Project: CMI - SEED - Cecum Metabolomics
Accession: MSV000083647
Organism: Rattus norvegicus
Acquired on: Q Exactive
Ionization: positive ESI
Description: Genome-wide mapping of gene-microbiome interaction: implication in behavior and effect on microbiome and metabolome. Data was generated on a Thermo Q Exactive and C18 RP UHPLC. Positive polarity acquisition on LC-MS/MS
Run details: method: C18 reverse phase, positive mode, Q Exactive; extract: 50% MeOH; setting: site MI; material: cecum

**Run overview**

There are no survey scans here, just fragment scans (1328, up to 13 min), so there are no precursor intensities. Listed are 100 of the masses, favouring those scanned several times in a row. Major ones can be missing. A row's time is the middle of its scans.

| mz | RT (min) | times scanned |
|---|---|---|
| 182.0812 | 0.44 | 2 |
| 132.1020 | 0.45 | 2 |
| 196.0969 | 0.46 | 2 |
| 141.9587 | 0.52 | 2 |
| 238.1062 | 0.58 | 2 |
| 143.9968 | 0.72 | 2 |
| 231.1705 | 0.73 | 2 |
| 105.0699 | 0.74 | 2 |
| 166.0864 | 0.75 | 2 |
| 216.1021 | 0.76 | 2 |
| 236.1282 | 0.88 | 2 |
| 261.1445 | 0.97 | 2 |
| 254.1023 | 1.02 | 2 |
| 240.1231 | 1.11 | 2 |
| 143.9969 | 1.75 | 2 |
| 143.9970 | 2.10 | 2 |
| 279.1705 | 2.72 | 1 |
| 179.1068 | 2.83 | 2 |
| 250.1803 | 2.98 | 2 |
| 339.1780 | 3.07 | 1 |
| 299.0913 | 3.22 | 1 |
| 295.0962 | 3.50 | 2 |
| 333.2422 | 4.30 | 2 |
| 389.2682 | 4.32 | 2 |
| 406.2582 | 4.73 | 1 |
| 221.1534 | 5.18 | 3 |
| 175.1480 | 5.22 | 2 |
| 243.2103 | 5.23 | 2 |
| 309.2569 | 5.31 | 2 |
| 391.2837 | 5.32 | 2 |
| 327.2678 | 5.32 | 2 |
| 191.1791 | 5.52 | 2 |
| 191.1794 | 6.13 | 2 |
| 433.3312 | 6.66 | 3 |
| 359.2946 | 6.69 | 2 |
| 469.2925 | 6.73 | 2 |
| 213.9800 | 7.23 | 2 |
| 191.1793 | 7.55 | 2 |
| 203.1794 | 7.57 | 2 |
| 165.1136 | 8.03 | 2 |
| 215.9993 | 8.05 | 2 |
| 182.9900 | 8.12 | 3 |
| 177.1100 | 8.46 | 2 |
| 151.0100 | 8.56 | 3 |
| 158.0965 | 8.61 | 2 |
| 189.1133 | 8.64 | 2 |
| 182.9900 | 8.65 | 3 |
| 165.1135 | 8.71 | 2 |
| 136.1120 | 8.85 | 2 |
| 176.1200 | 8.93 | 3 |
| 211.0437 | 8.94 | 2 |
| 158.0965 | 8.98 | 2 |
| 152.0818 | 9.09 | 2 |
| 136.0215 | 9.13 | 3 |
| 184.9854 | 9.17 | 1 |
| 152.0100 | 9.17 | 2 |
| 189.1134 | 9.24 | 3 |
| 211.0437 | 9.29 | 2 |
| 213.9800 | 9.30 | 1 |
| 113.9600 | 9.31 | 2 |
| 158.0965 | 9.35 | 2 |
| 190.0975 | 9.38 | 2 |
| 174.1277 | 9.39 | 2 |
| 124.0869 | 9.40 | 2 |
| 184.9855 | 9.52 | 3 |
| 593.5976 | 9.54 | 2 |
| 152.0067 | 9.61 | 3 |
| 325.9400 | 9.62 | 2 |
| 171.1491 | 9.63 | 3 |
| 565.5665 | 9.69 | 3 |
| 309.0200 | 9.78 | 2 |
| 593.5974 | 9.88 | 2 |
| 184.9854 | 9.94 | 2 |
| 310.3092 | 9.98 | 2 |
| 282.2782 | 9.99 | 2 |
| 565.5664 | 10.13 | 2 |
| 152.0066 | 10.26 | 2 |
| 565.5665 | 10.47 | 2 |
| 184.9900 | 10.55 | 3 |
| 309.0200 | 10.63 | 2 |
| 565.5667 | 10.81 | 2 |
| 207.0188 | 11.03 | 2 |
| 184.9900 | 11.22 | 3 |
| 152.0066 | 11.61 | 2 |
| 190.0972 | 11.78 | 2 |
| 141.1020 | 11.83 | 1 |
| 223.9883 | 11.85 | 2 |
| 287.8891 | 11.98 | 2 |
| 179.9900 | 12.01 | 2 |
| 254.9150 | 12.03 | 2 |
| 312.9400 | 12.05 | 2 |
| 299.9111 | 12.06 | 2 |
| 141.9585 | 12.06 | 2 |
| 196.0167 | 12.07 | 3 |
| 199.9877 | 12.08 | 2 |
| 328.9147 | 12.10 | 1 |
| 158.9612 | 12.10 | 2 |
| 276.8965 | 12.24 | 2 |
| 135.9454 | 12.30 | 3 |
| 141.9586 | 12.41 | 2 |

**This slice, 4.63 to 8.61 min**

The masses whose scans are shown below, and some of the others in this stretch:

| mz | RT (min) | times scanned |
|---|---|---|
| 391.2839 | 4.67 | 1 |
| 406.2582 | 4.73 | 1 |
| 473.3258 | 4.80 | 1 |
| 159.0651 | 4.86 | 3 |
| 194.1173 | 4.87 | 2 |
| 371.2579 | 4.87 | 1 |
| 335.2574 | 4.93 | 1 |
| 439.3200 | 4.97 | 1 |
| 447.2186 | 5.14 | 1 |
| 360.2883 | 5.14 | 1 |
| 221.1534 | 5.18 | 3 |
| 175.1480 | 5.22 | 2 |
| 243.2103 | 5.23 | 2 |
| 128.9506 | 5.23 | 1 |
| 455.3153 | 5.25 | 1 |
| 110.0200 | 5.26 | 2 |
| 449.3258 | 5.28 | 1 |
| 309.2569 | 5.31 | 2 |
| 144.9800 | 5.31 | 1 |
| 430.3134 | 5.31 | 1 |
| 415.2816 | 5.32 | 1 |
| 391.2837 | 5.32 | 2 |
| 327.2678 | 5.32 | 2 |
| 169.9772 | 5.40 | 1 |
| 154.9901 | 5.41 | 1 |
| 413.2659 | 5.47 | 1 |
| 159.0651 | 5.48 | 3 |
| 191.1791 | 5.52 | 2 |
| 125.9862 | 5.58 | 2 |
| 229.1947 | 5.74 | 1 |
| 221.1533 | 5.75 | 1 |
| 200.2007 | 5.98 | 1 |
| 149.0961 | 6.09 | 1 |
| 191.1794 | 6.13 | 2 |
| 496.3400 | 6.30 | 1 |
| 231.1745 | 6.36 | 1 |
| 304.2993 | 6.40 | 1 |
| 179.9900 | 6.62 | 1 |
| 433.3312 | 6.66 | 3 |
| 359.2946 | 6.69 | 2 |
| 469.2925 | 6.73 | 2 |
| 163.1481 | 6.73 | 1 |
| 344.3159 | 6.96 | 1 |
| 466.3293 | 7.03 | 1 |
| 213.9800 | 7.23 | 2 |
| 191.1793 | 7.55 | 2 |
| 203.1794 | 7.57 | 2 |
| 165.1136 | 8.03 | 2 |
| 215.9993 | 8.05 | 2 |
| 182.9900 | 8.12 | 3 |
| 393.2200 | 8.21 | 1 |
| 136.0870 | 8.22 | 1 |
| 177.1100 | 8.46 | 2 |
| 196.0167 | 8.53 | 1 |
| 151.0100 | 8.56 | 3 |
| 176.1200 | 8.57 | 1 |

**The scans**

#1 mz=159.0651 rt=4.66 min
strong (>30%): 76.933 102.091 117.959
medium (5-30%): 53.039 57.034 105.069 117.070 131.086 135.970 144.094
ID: Likely inorganic or metal-containing ion. This scan alone may not settle the call. Estimated probability 0.78.

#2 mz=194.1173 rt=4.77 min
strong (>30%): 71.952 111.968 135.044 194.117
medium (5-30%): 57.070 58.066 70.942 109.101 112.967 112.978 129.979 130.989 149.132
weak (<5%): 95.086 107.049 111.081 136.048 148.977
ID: C11H16NO2+; most likely C11H16NO2 as [M]+. No structure assigned.

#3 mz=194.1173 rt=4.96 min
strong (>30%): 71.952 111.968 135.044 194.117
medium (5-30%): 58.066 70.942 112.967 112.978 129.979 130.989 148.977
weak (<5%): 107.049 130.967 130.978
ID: C11H16NO2+; most likely C11H16NO2 as [M]+. No structure assigned.

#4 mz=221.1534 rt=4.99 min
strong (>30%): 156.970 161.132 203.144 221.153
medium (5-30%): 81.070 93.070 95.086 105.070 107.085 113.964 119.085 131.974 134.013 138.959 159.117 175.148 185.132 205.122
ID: C14H21O2+; most likely C14H20O2 as [M+H]+. No structure assigned. Estimated probability 0.89.
Peak assignments: 221.153 precursor | 205.122 C13H17O2+ loss of CH4 | 203.144 C14H19O+ loss of H2O | 185.132 C14H17+ loss of 2 H2O | 175.148 C13H19+ loss of CH2O2 | 161.132 C12H17+ loss of C2H4O2 | 159.117 C12H15+ loss of C2H6O2 | 119.085 C9H11+ loss of C5H10O2 | 107.085 C8H11+ loss of C6H10O2 | 105.070 C8H9+ loss of C6H12O2 | 95.086 C7H11+ loss of C7H10O2 | 93.070 C7H9+ loss of C7H12O2 | 81.070 C6H9+ loss of C8H12O2
Ranked candidates for C14H20O2 [M+H]+: C=C1CCCC2(C)CC3OC(=O)CC3CC12 (0.10) | none of these (0.90)

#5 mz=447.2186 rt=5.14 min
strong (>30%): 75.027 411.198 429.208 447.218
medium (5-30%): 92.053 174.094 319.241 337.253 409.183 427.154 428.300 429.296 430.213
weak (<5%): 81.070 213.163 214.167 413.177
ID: Ion formula probably C28H31O5+. May be an in-source fragment.

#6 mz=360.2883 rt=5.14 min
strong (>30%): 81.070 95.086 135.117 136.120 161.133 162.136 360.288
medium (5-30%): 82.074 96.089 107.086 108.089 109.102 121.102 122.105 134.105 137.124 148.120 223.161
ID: Low-mass fragments fit 161.133 C12H17+, 135.117 C10H15+, 121.102 C9H13+, 109.102 C8H13+, 107.086 C8H11+, 95.086 C7H11+, 81.070 C6H9+.

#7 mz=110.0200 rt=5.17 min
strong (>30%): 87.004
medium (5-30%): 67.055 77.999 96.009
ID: Likely inorganic or metal-containing ion. This scan alone may not settle the call. Estimated probability 0.90.

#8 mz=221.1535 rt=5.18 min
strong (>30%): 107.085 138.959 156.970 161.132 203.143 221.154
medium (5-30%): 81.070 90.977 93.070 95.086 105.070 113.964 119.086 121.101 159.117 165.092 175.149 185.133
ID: C14H21O2+; most likely C14H20O2 as [M+H]+. No structure assigned. Estimated probability 0.90.
Peak assignments: 221.154 precursor | 203.143 C14H19O+ loss of H2O | 185.133 C14H17+ loss of 2 H2O | 175.149 C13H19+ loss of CH2O2 | 165.092 C10H13O2+ loss of C4H8 | 161.132 C12H17+ loss of C2H4O2 | 159.117 C12H15+ loss of C2H6O2 | 121.101 C9H13+ loss of C5H8O2 | 119.086 C9H11+ loss of C5H10O2 | 107.085 C8H11+ loss of C6H10O2 | 105.070 C8H9+ loss of C6H12O2 | 95.086 C7H11+ loss of C7H10O2 | 93.070 C7H9+ loss of C7H12O2 | 81.070 C6H9+ loss of C8H12O2
Ranked candidates for C14H20O2 [M+H]+: C=C1CCCC2(C)CC3OC(=O)CC3CC12 (0.10) | none of these (0.90)

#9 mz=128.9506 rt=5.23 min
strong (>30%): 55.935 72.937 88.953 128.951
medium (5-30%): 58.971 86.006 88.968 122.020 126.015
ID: Likely inorganic or metal-containing ion. Estimated probability 0.80.

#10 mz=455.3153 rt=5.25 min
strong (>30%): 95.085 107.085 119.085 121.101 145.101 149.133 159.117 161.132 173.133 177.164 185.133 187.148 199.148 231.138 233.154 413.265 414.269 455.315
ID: Ion formula probably C29H43O4+. Estimated probability 0.80.
Peak assignments: 455.315 precursor | 233.154 C15H21O2+ | 231.138 C15H19O2+ | 199.148 C15H19+ | 187.148 C14H19+ | 185.133 C14H17+ | 177.164 C13H21+ | 173.133 C13H17+ | 161.132 C12H17+ | 159.117 C12H15+ | 149.133 C11H17+ | 145.101 C11H13+ | 121.101 C9H13+ | 119.085 C9H11+ | 107.085 C8H11+ | 95.085 C7H11+

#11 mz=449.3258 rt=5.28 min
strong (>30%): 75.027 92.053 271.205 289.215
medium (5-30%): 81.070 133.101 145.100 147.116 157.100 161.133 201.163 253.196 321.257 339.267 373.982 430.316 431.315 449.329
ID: Ion formula C27H45O5+; adduct and structure open. This scan alone may not settle the call. Much of the strong signal is not assigned to this ion.

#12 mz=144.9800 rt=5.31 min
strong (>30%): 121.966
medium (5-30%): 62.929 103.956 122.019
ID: Likely inorganic or metal-containing ion. Estimated probability 0.80.

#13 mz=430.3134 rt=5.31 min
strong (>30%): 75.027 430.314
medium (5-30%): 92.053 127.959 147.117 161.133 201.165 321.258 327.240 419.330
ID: Ion formula probably C27H44NOS+. May be an in-source fragment. Estimated probability 0.89.
Peak assignments: 430.314 precursor | 321.258 C24H33+ | 161.133 C12H17+ | 147.117 C11H15+ | 92.053 C3H10NS+ | 75.027 C3H7S+

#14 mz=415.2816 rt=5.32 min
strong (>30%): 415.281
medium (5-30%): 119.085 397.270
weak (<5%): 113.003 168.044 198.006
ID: Ion formula probably C24H40NaO4+. Estimated probability 0.90.
Peak assignments: 415.281 precursor | 397.270 C24H38NaO3+ loss of H2O | 119.085 C9H11+

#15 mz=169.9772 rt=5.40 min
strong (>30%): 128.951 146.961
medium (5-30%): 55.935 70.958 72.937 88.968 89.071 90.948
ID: Likely inorganic or metal-containing ion. Estimated probability 0.80.

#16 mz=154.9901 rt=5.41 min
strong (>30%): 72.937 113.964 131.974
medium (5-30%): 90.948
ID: Likely inorganic or metal-containing ion. Estimated probability 0.80.

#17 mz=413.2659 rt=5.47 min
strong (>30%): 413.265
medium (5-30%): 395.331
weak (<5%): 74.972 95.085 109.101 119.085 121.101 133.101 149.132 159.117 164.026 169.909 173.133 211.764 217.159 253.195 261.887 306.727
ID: Ion formula probably C24H38NaO4+. Estimated probability 0.56.
Peak assignments: 413.265 precursor | 253.195 C19H25+ | 217.159 C15H21O+ loss of C9H17NaO3 | 173.133 C13H17+ | 159.117 C12H15+ | 149.132 C11H17+ | 133.101 C10H13+ | 121.101 C9H13+ | 119.085 C9H11+ | 109.101 C8H13+ | 95.085 C7H11+
Ranked candidates for C24H38O4 [M+Na]+: Apocholic acid, CC(CCC(=O)O)C1CCC2=C3CCC4CC(O)CCC4(C)C3CC(O)C21C (0.32) | none of these (0.68)

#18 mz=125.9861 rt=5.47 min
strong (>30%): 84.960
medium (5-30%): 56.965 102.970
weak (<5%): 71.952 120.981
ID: Probably not a sample metabolite as such: calcium adduct ion, CaC3H4NO2+. Estimated probability 0.65.

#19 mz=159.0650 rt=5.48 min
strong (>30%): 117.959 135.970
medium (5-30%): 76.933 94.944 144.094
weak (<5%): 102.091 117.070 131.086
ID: Likely inorganic or metal-containing ion. Estimated probability 0.80.

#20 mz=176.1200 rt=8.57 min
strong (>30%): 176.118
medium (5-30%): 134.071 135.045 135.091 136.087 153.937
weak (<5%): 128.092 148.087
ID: Ion formula probably C10H14N3+. Estimated probability 0.77.
Peak assignments: 176.118 precursor | 148.087 C8H10N3+ loss of C2H4 | 136.087 C7H10N3+ loss of C3H4 | 135.091 C8H11N2+ loss of C2H3N | 134.071 C7H8N3+ loss of C3H6

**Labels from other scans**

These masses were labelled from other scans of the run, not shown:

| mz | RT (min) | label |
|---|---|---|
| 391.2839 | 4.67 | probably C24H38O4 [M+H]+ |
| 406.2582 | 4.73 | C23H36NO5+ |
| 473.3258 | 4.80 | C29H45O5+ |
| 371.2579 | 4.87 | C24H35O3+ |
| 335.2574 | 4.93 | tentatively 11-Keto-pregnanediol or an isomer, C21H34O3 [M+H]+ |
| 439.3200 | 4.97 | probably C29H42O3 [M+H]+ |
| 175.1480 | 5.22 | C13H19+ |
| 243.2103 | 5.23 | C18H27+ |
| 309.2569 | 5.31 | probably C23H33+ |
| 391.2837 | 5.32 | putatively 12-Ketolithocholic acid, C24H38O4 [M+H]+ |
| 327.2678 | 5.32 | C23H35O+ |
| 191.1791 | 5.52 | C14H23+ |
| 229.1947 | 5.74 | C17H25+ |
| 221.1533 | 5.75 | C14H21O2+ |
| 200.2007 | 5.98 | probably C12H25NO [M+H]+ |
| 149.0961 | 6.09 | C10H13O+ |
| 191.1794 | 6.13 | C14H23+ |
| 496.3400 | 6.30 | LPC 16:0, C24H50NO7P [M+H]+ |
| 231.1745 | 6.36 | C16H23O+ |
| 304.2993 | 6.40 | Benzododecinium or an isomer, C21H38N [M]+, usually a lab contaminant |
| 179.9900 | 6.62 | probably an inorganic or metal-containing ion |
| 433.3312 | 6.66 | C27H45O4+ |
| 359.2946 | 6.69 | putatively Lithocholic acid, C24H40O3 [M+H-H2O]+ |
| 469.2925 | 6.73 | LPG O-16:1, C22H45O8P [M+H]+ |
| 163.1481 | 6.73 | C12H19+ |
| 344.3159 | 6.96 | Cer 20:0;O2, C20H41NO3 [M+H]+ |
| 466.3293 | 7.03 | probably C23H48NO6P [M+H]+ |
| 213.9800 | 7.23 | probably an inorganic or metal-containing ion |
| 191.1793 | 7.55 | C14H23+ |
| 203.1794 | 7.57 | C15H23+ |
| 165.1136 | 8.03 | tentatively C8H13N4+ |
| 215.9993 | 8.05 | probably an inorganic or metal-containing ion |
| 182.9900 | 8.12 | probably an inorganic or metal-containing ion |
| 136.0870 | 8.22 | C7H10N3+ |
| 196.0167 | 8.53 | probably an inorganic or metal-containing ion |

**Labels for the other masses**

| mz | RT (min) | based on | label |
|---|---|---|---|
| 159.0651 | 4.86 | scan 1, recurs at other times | probably an inorganic or metal-containing ion (perhaps background, or a peak's tail) |
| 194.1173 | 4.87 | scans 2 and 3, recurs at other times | probably C11H16NO2 [M]+ (perhaps background, or a peak's tail) |
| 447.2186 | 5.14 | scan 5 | tentatively C28H31O5+ |
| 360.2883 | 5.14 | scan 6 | unknown |
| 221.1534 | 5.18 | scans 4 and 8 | probably C14H20O2 [M+H]+ |
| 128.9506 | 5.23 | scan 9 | probably an inorganic or metal-containing ion |
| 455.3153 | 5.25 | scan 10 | tentatively C29H43O4+ |
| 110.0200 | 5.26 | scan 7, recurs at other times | probably an inorganic or metal-containing ion (perhaps background, or a peak's tail) |
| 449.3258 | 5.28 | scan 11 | probably C27H45O5+ (the spectrum may be mixed) |
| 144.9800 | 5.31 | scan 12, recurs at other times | probably an inorganic or metal-containing ion (perhaps background, or a peak's tail) |
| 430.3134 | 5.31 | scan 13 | tentatively C27H44NOS+ |
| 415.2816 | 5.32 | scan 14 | tentatively C24H40NaO4+ |
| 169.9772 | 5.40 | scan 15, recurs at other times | probably an inorganic or metal-containing ion (perhaps background, or a peak's tail) |
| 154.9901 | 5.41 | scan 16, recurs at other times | probably an inorganic or metal-containing ion (perhaps background, or a peak's tail) |
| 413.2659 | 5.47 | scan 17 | tentatively C24H38NaO4+ |
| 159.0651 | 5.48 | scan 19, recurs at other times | probably an inorganic or metal-containing ion (perhaps background, or a peak's tail) |
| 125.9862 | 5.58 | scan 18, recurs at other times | probably a calcium adduct ion (perhaps background, or a peak's tail) |
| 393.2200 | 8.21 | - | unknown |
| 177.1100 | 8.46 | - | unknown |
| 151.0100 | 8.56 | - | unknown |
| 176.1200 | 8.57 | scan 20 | tentatively C10H14N3+ |